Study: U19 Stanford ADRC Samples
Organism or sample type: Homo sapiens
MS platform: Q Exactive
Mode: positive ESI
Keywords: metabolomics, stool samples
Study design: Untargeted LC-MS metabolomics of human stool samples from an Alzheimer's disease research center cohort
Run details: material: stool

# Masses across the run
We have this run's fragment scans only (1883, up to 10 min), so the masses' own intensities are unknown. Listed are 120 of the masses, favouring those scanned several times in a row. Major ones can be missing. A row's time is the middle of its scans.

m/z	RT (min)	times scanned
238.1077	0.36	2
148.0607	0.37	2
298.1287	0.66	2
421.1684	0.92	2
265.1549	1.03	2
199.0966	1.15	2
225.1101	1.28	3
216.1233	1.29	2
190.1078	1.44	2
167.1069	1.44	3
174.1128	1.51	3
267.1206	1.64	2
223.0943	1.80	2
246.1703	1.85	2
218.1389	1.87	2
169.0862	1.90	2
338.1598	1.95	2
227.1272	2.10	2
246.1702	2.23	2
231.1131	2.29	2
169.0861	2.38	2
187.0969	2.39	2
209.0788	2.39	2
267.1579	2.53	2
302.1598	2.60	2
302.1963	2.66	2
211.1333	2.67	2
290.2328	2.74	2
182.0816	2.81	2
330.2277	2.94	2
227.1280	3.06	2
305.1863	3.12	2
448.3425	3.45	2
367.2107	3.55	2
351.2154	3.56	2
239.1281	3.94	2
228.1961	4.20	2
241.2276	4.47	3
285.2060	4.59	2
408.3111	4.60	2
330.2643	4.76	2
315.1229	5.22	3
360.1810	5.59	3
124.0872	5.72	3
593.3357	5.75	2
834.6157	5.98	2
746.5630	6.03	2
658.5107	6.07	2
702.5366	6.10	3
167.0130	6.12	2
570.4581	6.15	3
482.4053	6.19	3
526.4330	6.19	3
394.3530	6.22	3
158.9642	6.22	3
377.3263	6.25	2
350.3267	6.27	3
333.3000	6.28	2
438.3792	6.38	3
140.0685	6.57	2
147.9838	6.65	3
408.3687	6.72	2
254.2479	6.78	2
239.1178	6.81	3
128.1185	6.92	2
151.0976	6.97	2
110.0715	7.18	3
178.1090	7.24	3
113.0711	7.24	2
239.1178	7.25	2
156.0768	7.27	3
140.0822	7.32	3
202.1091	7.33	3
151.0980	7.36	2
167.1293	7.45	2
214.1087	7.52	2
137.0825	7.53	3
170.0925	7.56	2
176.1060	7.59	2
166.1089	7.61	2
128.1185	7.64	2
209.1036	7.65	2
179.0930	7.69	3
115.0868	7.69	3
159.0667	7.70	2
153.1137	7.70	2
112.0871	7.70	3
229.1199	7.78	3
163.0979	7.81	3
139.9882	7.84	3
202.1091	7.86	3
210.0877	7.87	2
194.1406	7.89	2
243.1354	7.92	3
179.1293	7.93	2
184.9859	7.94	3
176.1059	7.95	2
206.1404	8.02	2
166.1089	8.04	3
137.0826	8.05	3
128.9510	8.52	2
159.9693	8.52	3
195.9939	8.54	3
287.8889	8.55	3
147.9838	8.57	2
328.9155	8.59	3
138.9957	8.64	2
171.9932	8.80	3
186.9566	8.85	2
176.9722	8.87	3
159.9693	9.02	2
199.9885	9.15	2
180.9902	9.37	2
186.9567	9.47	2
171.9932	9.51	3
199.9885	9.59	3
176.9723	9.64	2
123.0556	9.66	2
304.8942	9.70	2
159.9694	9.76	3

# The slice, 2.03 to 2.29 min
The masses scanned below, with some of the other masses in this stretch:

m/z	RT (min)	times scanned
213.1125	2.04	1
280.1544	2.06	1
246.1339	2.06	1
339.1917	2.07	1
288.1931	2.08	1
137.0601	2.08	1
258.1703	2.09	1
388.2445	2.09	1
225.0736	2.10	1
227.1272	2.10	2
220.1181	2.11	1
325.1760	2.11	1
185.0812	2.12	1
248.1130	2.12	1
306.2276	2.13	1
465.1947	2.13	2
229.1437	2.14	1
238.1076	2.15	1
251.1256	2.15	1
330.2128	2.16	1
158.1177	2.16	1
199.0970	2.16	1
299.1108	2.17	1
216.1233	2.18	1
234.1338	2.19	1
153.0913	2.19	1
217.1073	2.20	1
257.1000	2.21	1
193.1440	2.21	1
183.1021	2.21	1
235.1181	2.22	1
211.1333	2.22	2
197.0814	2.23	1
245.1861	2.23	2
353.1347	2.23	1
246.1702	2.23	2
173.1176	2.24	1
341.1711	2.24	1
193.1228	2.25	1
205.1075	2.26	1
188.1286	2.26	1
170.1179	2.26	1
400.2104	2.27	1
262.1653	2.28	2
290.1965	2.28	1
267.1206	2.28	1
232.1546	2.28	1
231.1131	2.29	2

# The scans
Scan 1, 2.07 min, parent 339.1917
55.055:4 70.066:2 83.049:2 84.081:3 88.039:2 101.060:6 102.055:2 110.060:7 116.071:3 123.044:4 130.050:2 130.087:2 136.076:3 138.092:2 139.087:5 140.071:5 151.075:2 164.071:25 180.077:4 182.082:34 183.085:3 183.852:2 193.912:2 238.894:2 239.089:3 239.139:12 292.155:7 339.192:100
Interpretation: Tentative composition C17H27N2O5+. A better scan would help confirm this.
Annotated peaks:
m/z 339.192 C17H27N2O5+ (precursor)
m/z 292.155 C16H22NO4+ (CH5NO lost)
m/z 239.139 C12H19N2O3+ (C5H8O2 lost)
m/z 182.082 C9H12NO3+ (C8H15NO2 lost)
m/z 164.071 C9H10NO2+ (C8H17NO3 lost)
m/z 151.075 C9H11O2+ (C8H16N2O3 lost)
m/z 140.071 C7H10NO2+ (C10H17NO3 lost)
m/z 139.087 C7H11N2O+
m/z 138.092 C8H12NO+
m/z 136.076 C8H10NO+
m/z 130.087 C6H12NO2+
m/z 130.050 C5H8NO3+
m/z 123.044 C7H7O2+
m/z 116.071 C5H10NO2+
m/z 110.060 C6H8NO+
m/z 102.055 C4H8NO2+
m/z 101.060 C5H9O2+
m/z 88.039 C3H6NO2+
m/z 84.081 C5H10N+
m/z 83.049 C5H7O+
m/z 70.066 C4H8N+
m/z 55.055 C4H7+

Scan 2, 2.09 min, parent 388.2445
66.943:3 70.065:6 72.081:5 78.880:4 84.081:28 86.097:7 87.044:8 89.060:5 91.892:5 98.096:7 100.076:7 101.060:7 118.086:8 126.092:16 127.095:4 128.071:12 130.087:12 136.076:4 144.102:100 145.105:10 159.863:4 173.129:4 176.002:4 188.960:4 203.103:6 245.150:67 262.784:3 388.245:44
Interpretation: Tentative composition C18H34N3O6+. The call may need more than this one scan.
Annotated peaks:
m/z 388.245 C18H34N3O6+ (precursor)
m/z 245.150 C11H21N2O4+ (C7H13NO2 lost)
m/z 203.103 C8H15N2O4+ (C10H19NO2 lost)
m/z 173.129 C8H17N2O2+
m/z 144.102 C7H14NO2+
m/z 136.076 C8H10NO+
m/z 130.087 C6H12NO2+
m/z 128.071 C6H10NO2+
m/z 126.092 C7H12NO+
m/z 118.086 C5H12NO2+
m/z 101.060 C5H9O2+
m/z 100.076 C5H10NO+
m/z 98.096 C6H12N+
m/z 89.060 C4H9O2+
m/z 87.044 C4H7O2+
m/z 86.097 C5H12N+
m/z 84.081 C5H10N+
m/z 72.081 C4H10N+
m/z 70.065 C4H8N+

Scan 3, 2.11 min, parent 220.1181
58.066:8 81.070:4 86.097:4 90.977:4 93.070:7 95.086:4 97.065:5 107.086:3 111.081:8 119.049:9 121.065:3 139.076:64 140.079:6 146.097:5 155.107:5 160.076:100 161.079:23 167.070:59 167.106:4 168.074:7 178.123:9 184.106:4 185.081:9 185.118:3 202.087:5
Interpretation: Likely formula C9H14O5 ([M+NH4]+, ion C9H18NO5+). Some main peaks are unassigned, so the spectrum may be mixed.

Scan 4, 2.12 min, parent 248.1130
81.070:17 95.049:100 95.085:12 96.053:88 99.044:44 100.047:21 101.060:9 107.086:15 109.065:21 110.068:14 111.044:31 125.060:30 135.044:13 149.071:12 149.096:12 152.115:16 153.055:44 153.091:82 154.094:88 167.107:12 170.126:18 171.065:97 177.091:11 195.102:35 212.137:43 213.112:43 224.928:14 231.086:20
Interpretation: Likely formula C10H14O6 ([M+NH4]+, ion C10H18NO6+).
Annotated peaks:
m/z 231.086 C10H15O6+ (NH3 lost)
m/z 171.065 C8H11O4+ (C2H7NO2 lost)
m/z 153.091 C9H13O2+ (CH5NO4 lost)
m/z 153.055 C8H9O3+
m/z 135.044 C8H7O2+
m/z 125.060 C7H9O2+ (C3H9NO4 lost)
m/z 111.044 C6H7O2+ (C4H11NO4 lost)
m/z 109.065 C7H9O+ (C3H9NO5 lost)
m/z 107.086 C8H11+ (C2H7NO6 lost)
m/z 101.060 C5H9O2+ (C5H9NO4 lost)
m/z 99.044 C5H7O2+ (C5H11NO4 lost)
m/z 95.085 C7H11+ (C3H7NO6 lost)
m/z 95.049 C6H7O+ (C4H11NO5 lost)
m/z 81.070 C6H9+ (C4H9NO6 lost)

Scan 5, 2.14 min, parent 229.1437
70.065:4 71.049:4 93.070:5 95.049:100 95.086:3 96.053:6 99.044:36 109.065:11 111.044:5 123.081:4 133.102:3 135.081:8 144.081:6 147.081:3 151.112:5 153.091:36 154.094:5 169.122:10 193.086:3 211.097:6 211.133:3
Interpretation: Likely formula C12H20O4 ([M+H]+, ion C12H21O4+).
Annotated peaks:
m/z 169.122 C10H17O2+ (C2H4O2 lost)
m/z 153.091 C9H13O2+ (C3H8O2 lost)
m/z 151.112 C10H15O+ (C2H6O3 lost)
m/z 135.081 C9H11O+
m/z 123.081 C8H11O+ (C4H10O3 lost)
m/z 111.044 C6H7O2+ (C6H14O2 lost)
m/z 109.065 C7H9O+ (C5H12O3 lost)
m/z 99.044 C5H7O2+ (C7H14O2 lost)
m/z 95.049 C6H7O+ (C6H14O3 lost)
m/z 93.070 C7H9+ (C5H12O4 lost)

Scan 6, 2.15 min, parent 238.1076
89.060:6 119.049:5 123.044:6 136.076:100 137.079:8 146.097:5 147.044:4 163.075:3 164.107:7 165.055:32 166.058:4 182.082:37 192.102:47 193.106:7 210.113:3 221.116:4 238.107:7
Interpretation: Level 2: C12H15NO4 | [M+H]+ | OC(=O)C(Cc1ccc(O)cc1)NC(=O)CC.
Annotated peaks:
m/z 238.107 C12H16NO4+ (precursor)
m/z 192.102 C11H14NO2+ (CH2O2 lost)
m/z 182.082 C9H12NO3+ (*NC(Cc1ccc(O)cc1)C(=O)O)
m/z 165.055 C9H9O3+ (*C(Cc1ccc(O)cc1)C(=O)O)
m/z 147.044 C9H7O2+ (C3H9NO2 lost)
m/z 136.076 C8H10NO+ tyrosine immonium
m/z 123.044 C7H7O2+ (C5H9NO2 lost)
m/z 119.049 C8H7O+ (C4H9NO3 lost)
m/z 89.060 C4H9O2+ (C8H7NO2 lost)

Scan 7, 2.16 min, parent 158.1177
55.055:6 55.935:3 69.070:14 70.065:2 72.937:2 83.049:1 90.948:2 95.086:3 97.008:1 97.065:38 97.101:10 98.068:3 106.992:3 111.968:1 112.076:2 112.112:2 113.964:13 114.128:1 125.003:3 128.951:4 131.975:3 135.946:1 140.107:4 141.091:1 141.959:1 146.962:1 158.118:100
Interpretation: Ion formula C8H16NO2+; adduct and structure open.
Annotated peaks:
m/z 158.118 C8H16NO2+ (precursor)
m/z 140.107 C8H14NO+ (H2O lost)
m/z 112.112 C7H14N+ (CH2O2 lost)
m/z 112.076 C6H10NO+ (C2H6O lost)
m/z 97.101 C7H13+ (CH3NO2 lost)
m/z 97.065 C6H9O+ (C2H7NO lost)
m/z 95.086 C7H11+ (CH5NO2 lost)
m/z 70.065 C4H8N+ (C4H8O2 lost)
m/z 69.070 C5H9+ (C3H7NO2 lost)
m/z 55.055 C4H7+ (C4H9NO2 lost)

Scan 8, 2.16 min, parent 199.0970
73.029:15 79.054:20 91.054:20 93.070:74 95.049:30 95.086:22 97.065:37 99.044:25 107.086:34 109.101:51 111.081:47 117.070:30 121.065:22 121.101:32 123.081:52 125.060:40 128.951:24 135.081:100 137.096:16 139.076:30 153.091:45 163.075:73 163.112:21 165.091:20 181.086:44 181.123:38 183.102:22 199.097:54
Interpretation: Ion formula C10H15O4+; adduct and structure open. Possibly formed in the source.
Annotated peaks:
m/z 199.097 C10H15O4+ (precursor)
m/z 181.086 C10H13O3+ (H2O lost)
m/z 163.075 C10H11O2+ (2 H2O lost)
m/z 153.091 C9H13O2+ (CH2O2 lost)
m/z 139.076 C8H11O2+ (C2H4O2 lost)
m/z 137.096 C9H13O+ (CH2O3 lost)
m/z 135.081 C9H11O+ (CH2O2 + H2O lost)
m/z 125.060 C7H9O2+ (C3H6O2 lost)
m/z 123.081 C8H11O+ (C2H4O3 lost)
m/z 121.101 C9H13+ (CH2O4 lost)
m/z 121.065 C8H9O+ (C2H6O3 lost)
m/z 117.070 C9H9+
m/z 111.081 C7H11O+ (C3H4O3 lost)
m/z 109.101 C8H13+ (C2H2O4 lost)
m/z 107.086 C8H11+ (C2H4O4 lost)
m/z 99.044 C5H7O2+ (C5H8O2 lost)
m/z 97.065 C6H9O+ (C4H6O3 lost)
m/z 95.086 C7H11+ (C3H4O4 lost)
m/z 95.049 C6H7O+ (C4H8O3 lost)
m/z 93.070 C7H9+ (C3H6O4 lost)
m/z 91.054 C7H7+ (C3H8O4 lost)
m/z 79.054 C6H7+ (C4H8O4 lost)
m/z 73.029 C3H5O2+ (C7H10O2 lost)

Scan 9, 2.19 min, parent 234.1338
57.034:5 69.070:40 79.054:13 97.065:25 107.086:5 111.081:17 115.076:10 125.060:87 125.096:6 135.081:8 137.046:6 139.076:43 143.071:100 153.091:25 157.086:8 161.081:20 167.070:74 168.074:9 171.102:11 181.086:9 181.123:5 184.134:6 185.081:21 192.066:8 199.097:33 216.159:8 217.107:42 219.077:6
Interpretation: Ion formula C10H20NO5+; adduct and structure open.
Annotated peaks:
m/z 217.107 C10H17O5+ (NH3 lost)
m/z 199.097 C10H15O4+ (H2O + NH3 lost)
m/z 185.081 C9H13O4+
m/z 181.086 C10H13O3+ (2 H2O + NH3 lost)
m/z 171.102 C9H15O3+ (CH5NO2 lost)
m/z 167.070 C9H11O3+
m/z 161.081 C7H13O4+ (C3H7NO lost)
m/z 157.086 C8H13O3+ (C2H7NO2 lost)
m/z 153.091 C9H13O2+
m/z 143.071 C7H11O3+ (C3H9NO2 lost)
m/z 139.076 C8H11O2+
m/z 135.081 C9H11O+
m/z 125.096 C8H13O+ (C2H7NO4 lost)
m/z 125.060 C7H9O2+
m/z 115.076 C6H11O2+ (C4H9NO3 lost)
m/z 111.081 C7H11O+ (C3H9NO4 lost)
m/z 107.086 C8H11+
m/z 97.065 C6H9O+ (C4H11NO4 lost)
m/z 79.054 C6H7+
m/z 69.070 C5H9+ (C5H11NO5 lost)
m/z 57.034 C3H5O+ (C7H15NO4 lost)

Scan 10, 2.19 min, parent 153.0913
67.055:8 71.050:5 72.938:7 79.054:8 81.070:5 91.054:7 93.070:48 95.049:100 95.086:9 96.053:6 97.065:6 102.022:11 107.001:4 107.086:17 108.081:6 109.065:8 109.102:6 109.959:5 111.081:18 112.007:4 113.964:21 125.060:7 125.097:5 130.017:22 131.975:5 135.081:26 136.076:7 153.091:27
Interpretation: Ion formula C9H13O2+; adduct and structure open.
Annotated peaks:
m/z 153.091 C9H13O2+ (precursor)
m/z 135.081 C9H11O+ (H2O lost)
m/z 125.097 C8H13O+ (CO lost)
m/z 125.060 C7H9O2+ (C2H4 lost)
m/z 111.081 C7H11O+ (C2H2O lost)
m/z 109.102 C8H13+ (CO2 lost)
m/z 109.065 C7H9O+ (C2H4O lost)
m/z 107.086 C8H11+ (CH2O2 lost)
m/z 97.065 C6H9O+ (C3H4O lost)
m/z 95.086 C7H11+ (C2H2O2 lost)
m/z 95.049 C6H7O+ (C3H6O lost)
m/z 93.070 C7H9+ (C2H4O2 lost)
m/z 91.054 C7H7+ (C2H6O2 lost)
m/z 81.070 C6H9+ (C3H4O2 lost)
m/z 79.054 C6H7+ (C3H6O2 lost)
m/z 71.050 C4H7O+ (C5H6O lost)
m/z 67.055 C5H7+ (C4H6O2 lost)

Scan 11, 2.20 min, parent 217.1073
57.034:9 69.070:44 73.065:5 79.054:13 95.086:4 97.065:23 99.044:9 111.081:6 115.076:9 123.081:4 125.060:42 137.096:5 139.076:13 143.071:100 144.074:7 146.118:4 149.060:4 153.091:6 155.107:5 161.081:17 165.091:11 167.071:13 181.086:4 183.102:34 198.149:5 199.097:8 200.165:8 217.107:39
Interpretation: Tentative composition C10H17O5+.
Annotated peaks:
m/z 217.107 C10H17O5+ (precursor)
m/z 199.097 C10H15O4+ (H2O lost)
m/z 181.086 C10H13O3+ (2 H2O lost)
m/z 167.071 C9H11O3+
m/z 161.081 C7H13O4+ (C3H4O lost)
m/z 155.107 C9H15O2+ (CH2O3 lost)
m/z 153.091 C9H13O2+ (CH2O2 + H2O lost)
m/z 149.060 C9H9O2+
m/z 143.071 C7H11O3+ (C3H6O2 lost)
m/z 139.076 C8H11O2+ (C2H6O3 lost)
m/z 137.096 C9H13O+ (CH4O4 lost)
m/z 125.060 C7H9O2+ (C3H8O3 lost)
m/z 123.081 C8H11O+ (C2H6O4 lost)
m/z 115.076 C6H11O2+ (C4H6O3 lost)
m/z 111.081 C7H11O+ (C3H6O4 lost)
m/z 99.044 C5H7O2+ (C5H10O3 lost)
m/z 97.065 C6H9O+ (C4H8O4 lost)
m/z 95.086 C7H11+ (C3H6O5 lost)
m/z 79.054 C6H7+ (C4H10O5 lost)
m/z 73.065 C4H9O+ (C6H8O4 lost)
m/z 69.070 C5H9+ (C5H8O5 lost)
m/z 57.034 C3H5O+ (C7H12O4 lost)

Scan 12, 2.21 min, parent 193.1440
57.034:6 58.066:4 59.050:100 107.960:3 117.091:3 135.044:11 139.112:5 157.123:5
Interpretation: Likely formula C9H20O4 ([M+H]+, ion C9H21O4+).
Annotated peaks:
m/z 157.123 C9H17O2+ (2 H2O lost)
m/z 139.112 C9H15O+ (3 H2O lost)
m/z 59.050 C3H7O+ (C6H14O3 lost)
m/z 57.034 C3H5O+
Candidates for C9H20O4 [M+H]+, with the chance of each:
0.34 2-[2-(2-hydroxypropoxy)propoxy]propan-1-ol, CC(O)COC(C)COC(C)CO
0.28 3-[3-(3-hydroxypropoxy)propoxy]propan-1-ol, OCCCOCCCOCCCO
0.05 1-[2-(2-hydroxypropoxy)propoxy]propan-2-ol, CC(O)COCC(C)OCC(C)O
0.33 none of these

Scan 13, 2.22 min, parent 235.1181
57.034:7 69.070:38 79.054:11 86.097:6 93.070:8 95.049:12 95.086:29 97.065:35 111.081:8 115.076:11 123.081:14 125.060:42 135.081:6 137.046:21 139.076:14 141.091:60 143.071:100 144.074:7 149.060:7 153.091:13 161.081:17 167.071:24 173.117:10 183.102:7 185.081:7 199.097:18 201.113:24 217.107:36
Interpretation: Likely formula C10H18O6 ([M+H]+, ion C10H19O6+).
Annotated peaks:
m/z 217.107 C10H17O5+ (H2O lost)
m/z 199.097 C10H15O4+ (2 H2O lost)
m/z 185.081 C9H13O4+
m/z 173.117 C9H17O3+ (CH2O3 lost)
m/z 167.071 C9H11O3+
m/z 161.081 C7H13O4+ (C3H6O2 lost)
m/z 153.091 C9H13O2+
m/z 149.060 C9H9O2+
m/z 143.071 C7H11O3+ (C3H8O3 lost)
m/z 141.091 C8H13O2+ (C2H6O4 lost)
m/z 139.076 C8H11O2+
m/z 135.081 C9H11O+
m/z 125.060 C7H9O2+
m/z 123.081 C8H11O+
m/z 115.076 C6H11O2+ (C4H8O4 lost)
m/z 111.081 C7H11O+ (C3H8O5 lost)
m/z 97.065 C6H9O+ (C4H10O5 lost)
m/z 95.086 C7H11+ (C3H8O6 lost)
m/z 95.049 C6H7O+
m/z 93.070 C7H9+
m/z 79.054 C6H7+
m/z 69.070 C5H9+ (C5H10O6 lost)
m/z 57.034 C3H5O+ (C7H14O5 lost)
Candidates for C10H18O6 [M+H]+, with the chance of each:
0.13 7-(2,3-dihydroxypropoxy)-7-oxoheptanoic acid, O=C(O)CCCCCC(=O)OCC(O)CO (in silico)
0.05 O=C(O)CCCCCC(=O)OC(CO)CO (in silico)
0.82 none of these

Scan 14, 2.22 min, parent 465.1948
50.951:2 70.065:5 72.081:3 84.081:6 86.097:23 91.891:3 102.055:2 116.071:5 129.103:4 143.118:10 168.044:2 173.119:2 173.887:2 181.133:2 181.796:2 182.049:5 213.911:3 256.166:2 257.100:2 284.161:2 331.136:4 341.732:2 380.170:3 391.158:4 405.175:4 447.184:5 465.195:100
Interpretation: Neutral losses: H2O to 447.184, C2H4O2 to 405.175. Small ions: 143.118 C7H15N2O+, 129.103 C6H13N2O+, 116.071 C5H10NO2+, 102.055 C4H8NO2+, 86.097 C5H12N+, 84.081 C5H10N+, 72.081 C4H10N+, 70.065 C4H8N+. Often a marker: 86.097 (leucine or isoleucine immonium), 84.081 (lysine or pipecolate immonium), 70.065 (proline immonium); isomers are possible.

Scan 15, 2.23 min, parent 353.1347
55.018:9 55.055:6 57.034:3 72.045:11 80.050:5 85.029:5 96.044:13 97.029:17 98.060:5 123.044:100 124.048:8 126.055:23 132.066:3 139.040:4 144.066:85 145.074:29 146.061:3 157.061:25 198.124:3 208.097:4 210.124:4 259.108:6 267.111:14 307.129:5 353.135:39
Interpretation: Ion formula C16H21N2O7+; adduct and structure open.
Annotated peaks:
m/z 353.135 C16H21N2O7+ (precursor)
m/z 307.129 C15H19N2O5+ (CH2O2 lost)
m/z 267.111 C13H17NO5+•
m/z 259.108 C14H15N2O3+ (C2H6O4 lost)
m/z 157.061 C6H9N2O3+ (C10H12O4 lost)
m/z 144.066 C6H10NO3+
m/z 126.055 C6H8NO2+
m/z 123.044 C7H7O2+
m/z 98.060 C5H8NO+
m/z 97.029 C5H5O2+
m/z 96.044 C5H6NO+
m/z 85.029 C4H5O2+
m/z 80.050 C5H6N+
m/z 72.045 C3H6NO+
m/z 55.055 C4H7+
m/z 55.018 C3H3O+

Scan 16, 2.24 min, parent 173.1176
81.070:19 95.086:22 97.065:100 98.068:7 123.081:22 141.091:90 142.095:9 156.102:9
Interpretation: Likely formula C9H16O3 ([M+H]+, ion C9H17O3+).
Annotated peaks:
m/z 141.091 C8H13O2+ (CH4O lost)
m/z 123.081 C8H11O+
m/z 97.065 C6H9O+ (C3H8O2 lost)
m/z 95.086 C7H11+ (C2H6O3 lost)
m/z 81.070 C6H9+ (C3H8O3 lost)
Candidates for C9H16O3 [M+H]+, with the chance of each:
0.11 methyl 3-(oxan-3-yl)propanoate, COC(=O)CCC1CCCOC1
0.89 none of these

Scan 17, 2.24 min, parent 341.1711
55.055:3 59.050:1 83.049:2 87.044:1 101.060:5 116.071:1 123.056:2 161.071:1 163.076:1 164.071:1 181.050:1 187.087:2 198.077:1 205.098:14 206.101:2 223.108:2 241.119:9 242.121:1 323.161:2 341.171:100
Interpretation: Likely formula C16H24N2O6 ([M+H]+, ion C16H25N2O6+).
Annotated peaks:
m/z 341.171 C16H25N2O6+ (precursor)
m/z 323.161 C16H23N2O5+ (H2O lost)
m/z 241.119 C11H17N2O4+ (C5H8O2 lost)
m/z 223.108 C11H15N2O3+ (C5H10O3 lost)
m/z 205.098 C11H13N2O2+ (C5H12O4 lost)
m/z 187.087 C11H11N2O+
m/z 181.050 C9H9O4+ (C7H16N2O2 lost)
m/z 164.071 C9H10NO2+ (C7H15NO4 lost)
m/z 163.076 C10H11O2+ (C6H14N2O4 lost)
m/z 161.071 C9H9N2O+ (C7H16O5 lost)
m/z 123.056 C6H7N2O+
m/z 101.060 C5H9O2+
m/z 87.044 C4H7O2+
m/z 83.049 C5H7O+
m/z 59.050 C3H7O+
m/z 55.055 C4H7+

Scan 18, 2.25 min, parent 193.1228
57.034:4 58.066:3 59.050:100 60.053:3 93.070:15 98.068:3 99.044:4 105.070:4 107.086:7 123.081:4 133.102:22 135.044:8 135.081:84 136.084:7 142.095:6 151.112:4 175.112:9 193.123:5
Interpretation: Ion formula C12H17O2+; adduct and structure open.
Annotated peaks:
m/z 193.123 C12H17O2+ (precursor)
m/z 175.112 C12H15O+ (H2O lost)
m/z 135.081 C9H11O+ (C3H6O lost)
m/z 135.044 C8H7O2+ (C4H10 lost)
m/z 133.102 C10H13+ (C2H4O2 lost)
m/z 107.086 C8H11+ (C4H6O2 lost)
m/z 105.070 C8H9+ (C4H8O2 lost)
m/z 99.044 C5H7O2+ (C7H10 lost)
m/z 93.070 C7H9+ (C5H8O2 lost)
m/z 59.050 C3H7O+ (C9H10O lost)
m/z 57.034 C3H5O+ (C9H12O lost)

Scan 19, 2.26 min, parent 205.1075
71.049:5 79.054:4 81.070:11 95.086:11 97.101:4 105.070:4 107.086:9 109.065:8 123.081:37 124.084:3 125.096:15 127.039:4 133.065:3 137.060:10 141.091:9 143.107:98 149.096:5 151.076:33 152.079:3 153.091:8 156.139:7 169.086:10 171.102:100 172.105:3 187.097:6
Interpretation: Likely formula C9H16O5 ([M+H]+, ion C9H17O5+).
Annotated peaks:
m/z 187.097 C9H15O4+ (H2O lost)
m/z 169.086 C9H13O3+ (2 H2O lost)
m/z 151.076 C9H11O2+ (3 H2O lost)
m/z 143.107 C8H15O2+ (CH2O3 lost)
m/z 141.091 C8H13O2+ (CH2O2 + H2O lost)
m/z 137.060 C8H9O2+
m/z 127.039 C6H7O3+
m/z 125.096 C8H13O+ (CH4O4 lost)
m/z 123.081 C8H11O+
m/z 109.065 C7H9O+
m/z 107.086 C8H11+
m/z 97.101 C7H13+ (C2H4O5 lost)
m/z 95.086 C7H11+ (C2H6O5 lost)
m/z 81.070 C6H9+ (C3H8O5 lost)
m/z 71.049 C4H7O+ (C5H10O4 lost)

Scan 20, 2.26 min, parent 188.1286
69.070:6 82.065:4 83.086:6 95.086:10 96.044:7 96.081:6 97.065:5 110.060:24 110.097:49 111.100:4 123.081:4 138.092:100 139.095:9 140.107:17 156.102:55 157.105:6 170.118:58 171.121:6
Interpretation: Likely formula C9H17NO3 ([M+H]+, ion C9H18NO3+).
Annotated peaks:
m/z 170.118 C9H16NO2+ (H2O lost)
m/z 156.102 C8H14NO2+ (CH4O lost)
m/z 140.107 C8H14NO+ (CH4O2 lost)
m/z 138.092 C8H12NO+
m/z 110.097 C7H12N+ (C2H6O3 lost)
m/z 110.060 C6H8NO+
m/z 97.065 C6H9O+ (C3H9NO2 lost)
m/z 96.081 C6H10N+ (C3H8O3 lost)
m/z 96.044 C5H6NO+
m/z 95.086 C7H11+ (C2H7NO3 lost)
m/z 83.086 C6H11+ (C3H7NO3 lost)
m/z 69.070 C5H9+ (C4H9NO3 lost)

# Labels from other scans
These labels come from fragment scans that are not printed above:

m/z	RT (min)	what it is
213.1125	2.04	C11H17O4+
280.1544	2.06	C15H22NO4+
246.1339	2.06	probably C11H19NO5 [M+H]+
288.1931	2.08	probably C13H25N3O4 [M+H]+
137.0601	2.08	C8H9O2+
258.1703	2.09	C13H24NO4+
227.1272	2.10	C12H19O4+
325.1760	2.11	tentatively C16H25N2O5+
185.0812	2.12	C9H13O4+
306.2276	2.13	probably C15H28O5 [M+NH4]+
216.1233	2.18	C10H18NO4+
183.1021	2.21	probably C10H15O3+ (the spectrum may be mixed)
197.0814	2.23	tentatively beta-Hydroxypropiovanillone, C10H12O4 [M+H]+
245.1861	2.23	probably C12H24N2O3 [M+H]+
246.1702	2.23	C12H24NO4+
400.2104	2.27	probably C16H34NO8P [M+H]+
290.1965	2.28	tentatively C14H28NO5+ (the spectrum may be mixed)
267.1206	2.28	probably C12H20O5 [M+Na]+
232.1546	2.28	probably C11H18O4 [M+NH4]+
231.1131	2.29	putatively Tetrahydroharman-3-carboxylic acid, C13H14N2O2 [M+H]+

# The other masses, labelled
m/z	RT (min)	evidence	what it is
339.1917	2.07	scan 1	tentatively C17H27N2O5+
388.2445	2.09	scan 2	tentatively C18H34N3O6+
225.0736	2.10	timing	probably [M+Na]+ of the molecule that gives 220.1181 (C9H14O5)
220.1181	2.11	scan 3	probably C9H14O5 [M+NH4]+ (the spectrum may be mixed)
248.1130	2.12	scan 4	probably C10H14O6 [M+NH4]+
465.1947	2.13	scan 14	unlabelled
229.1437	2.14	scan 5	probably C12H20O4 [M+H]+
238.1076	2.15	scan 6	putatively CCC(=O)NC(Cc1ccc(O)cc1)C(=O)O, C12H15NO4 [M+H]+
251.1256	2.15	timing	probably [M+Na]+ of the molecule that gives 229.1437 (C12H20O4)
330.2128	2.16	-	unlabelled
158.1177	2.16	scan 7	C8H16NO2+
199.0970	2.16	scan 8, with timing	probably [M+H-2H2O]+ of the molecule that gives 235.1181 (C10H18O6)
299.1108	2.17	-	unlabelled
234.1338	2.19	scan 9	C10H20NO5+
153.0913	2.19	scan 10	C9H13O2+
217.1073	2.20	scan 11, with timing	probably [M+H-H2O]+ of the molecule that gives 235.1181 (C10H18O6)
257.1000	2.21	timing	probably [M+Na]+ of the molecule that gives 235.1181 (C10H18O6)
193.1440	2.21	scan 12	probably C9H20O4 [M+H]+
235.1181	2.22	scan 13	probably C10H18O6 [M+H]+
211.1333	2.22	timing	probably [M+H-H2O]+ of the molecule that gives 229.1437 (C12H20O4)
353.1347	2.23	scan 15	C16H21N2O7+
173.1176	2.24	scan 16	probably C9H16O3 [M+H]+
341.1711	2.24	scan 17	probably C16H24N2O6 [M+H]+
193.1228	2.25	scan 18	C12H17O2+
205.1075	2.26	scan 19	probably C9H16O5 [M+H]+
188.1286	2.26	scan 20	probably C9H17NO3 [M+H]+
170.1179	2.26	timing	probably [M+H-H2O]+ of the molecule that gives 188.1286 (C9H17NO3)
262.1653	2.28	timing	probably [M+NH4]+ of the molecule that gives 267.1206 (C12H20O5)

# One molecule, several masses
- At 2.11 min, 2 masses probably come from one molecule, C9H14O5: 220.1181 [M+NH4]+ and 225.0736 [M+Na]+.
- At 2.14 min, 3 masses probably come from one molecule, C12H20O4: 229.1437 [M+H]+, 251.1256 [M+Na]+ and 211.1333 [M+H-H2O]+.
- At 2.22 min, 4 masses probably come from one molecule, C10H18O6: 235.1181 [M+H]+, 257.1000 [M+Na]+, 217.1073 [M+H-H2O]+ and 199.0970 [M+H-2H2O]+.
- At 2.26 min, 2 masses probably come from one molecule, C9H17NO3: 188.1286 [M+H]+ and 170.1179 [M+H-H2O]+.
- At 2.28 min, 2 masses probably come from one molecule, C12H20O5: 267.1206 [M+Na]+ and 262.1653 [M+NH4]+.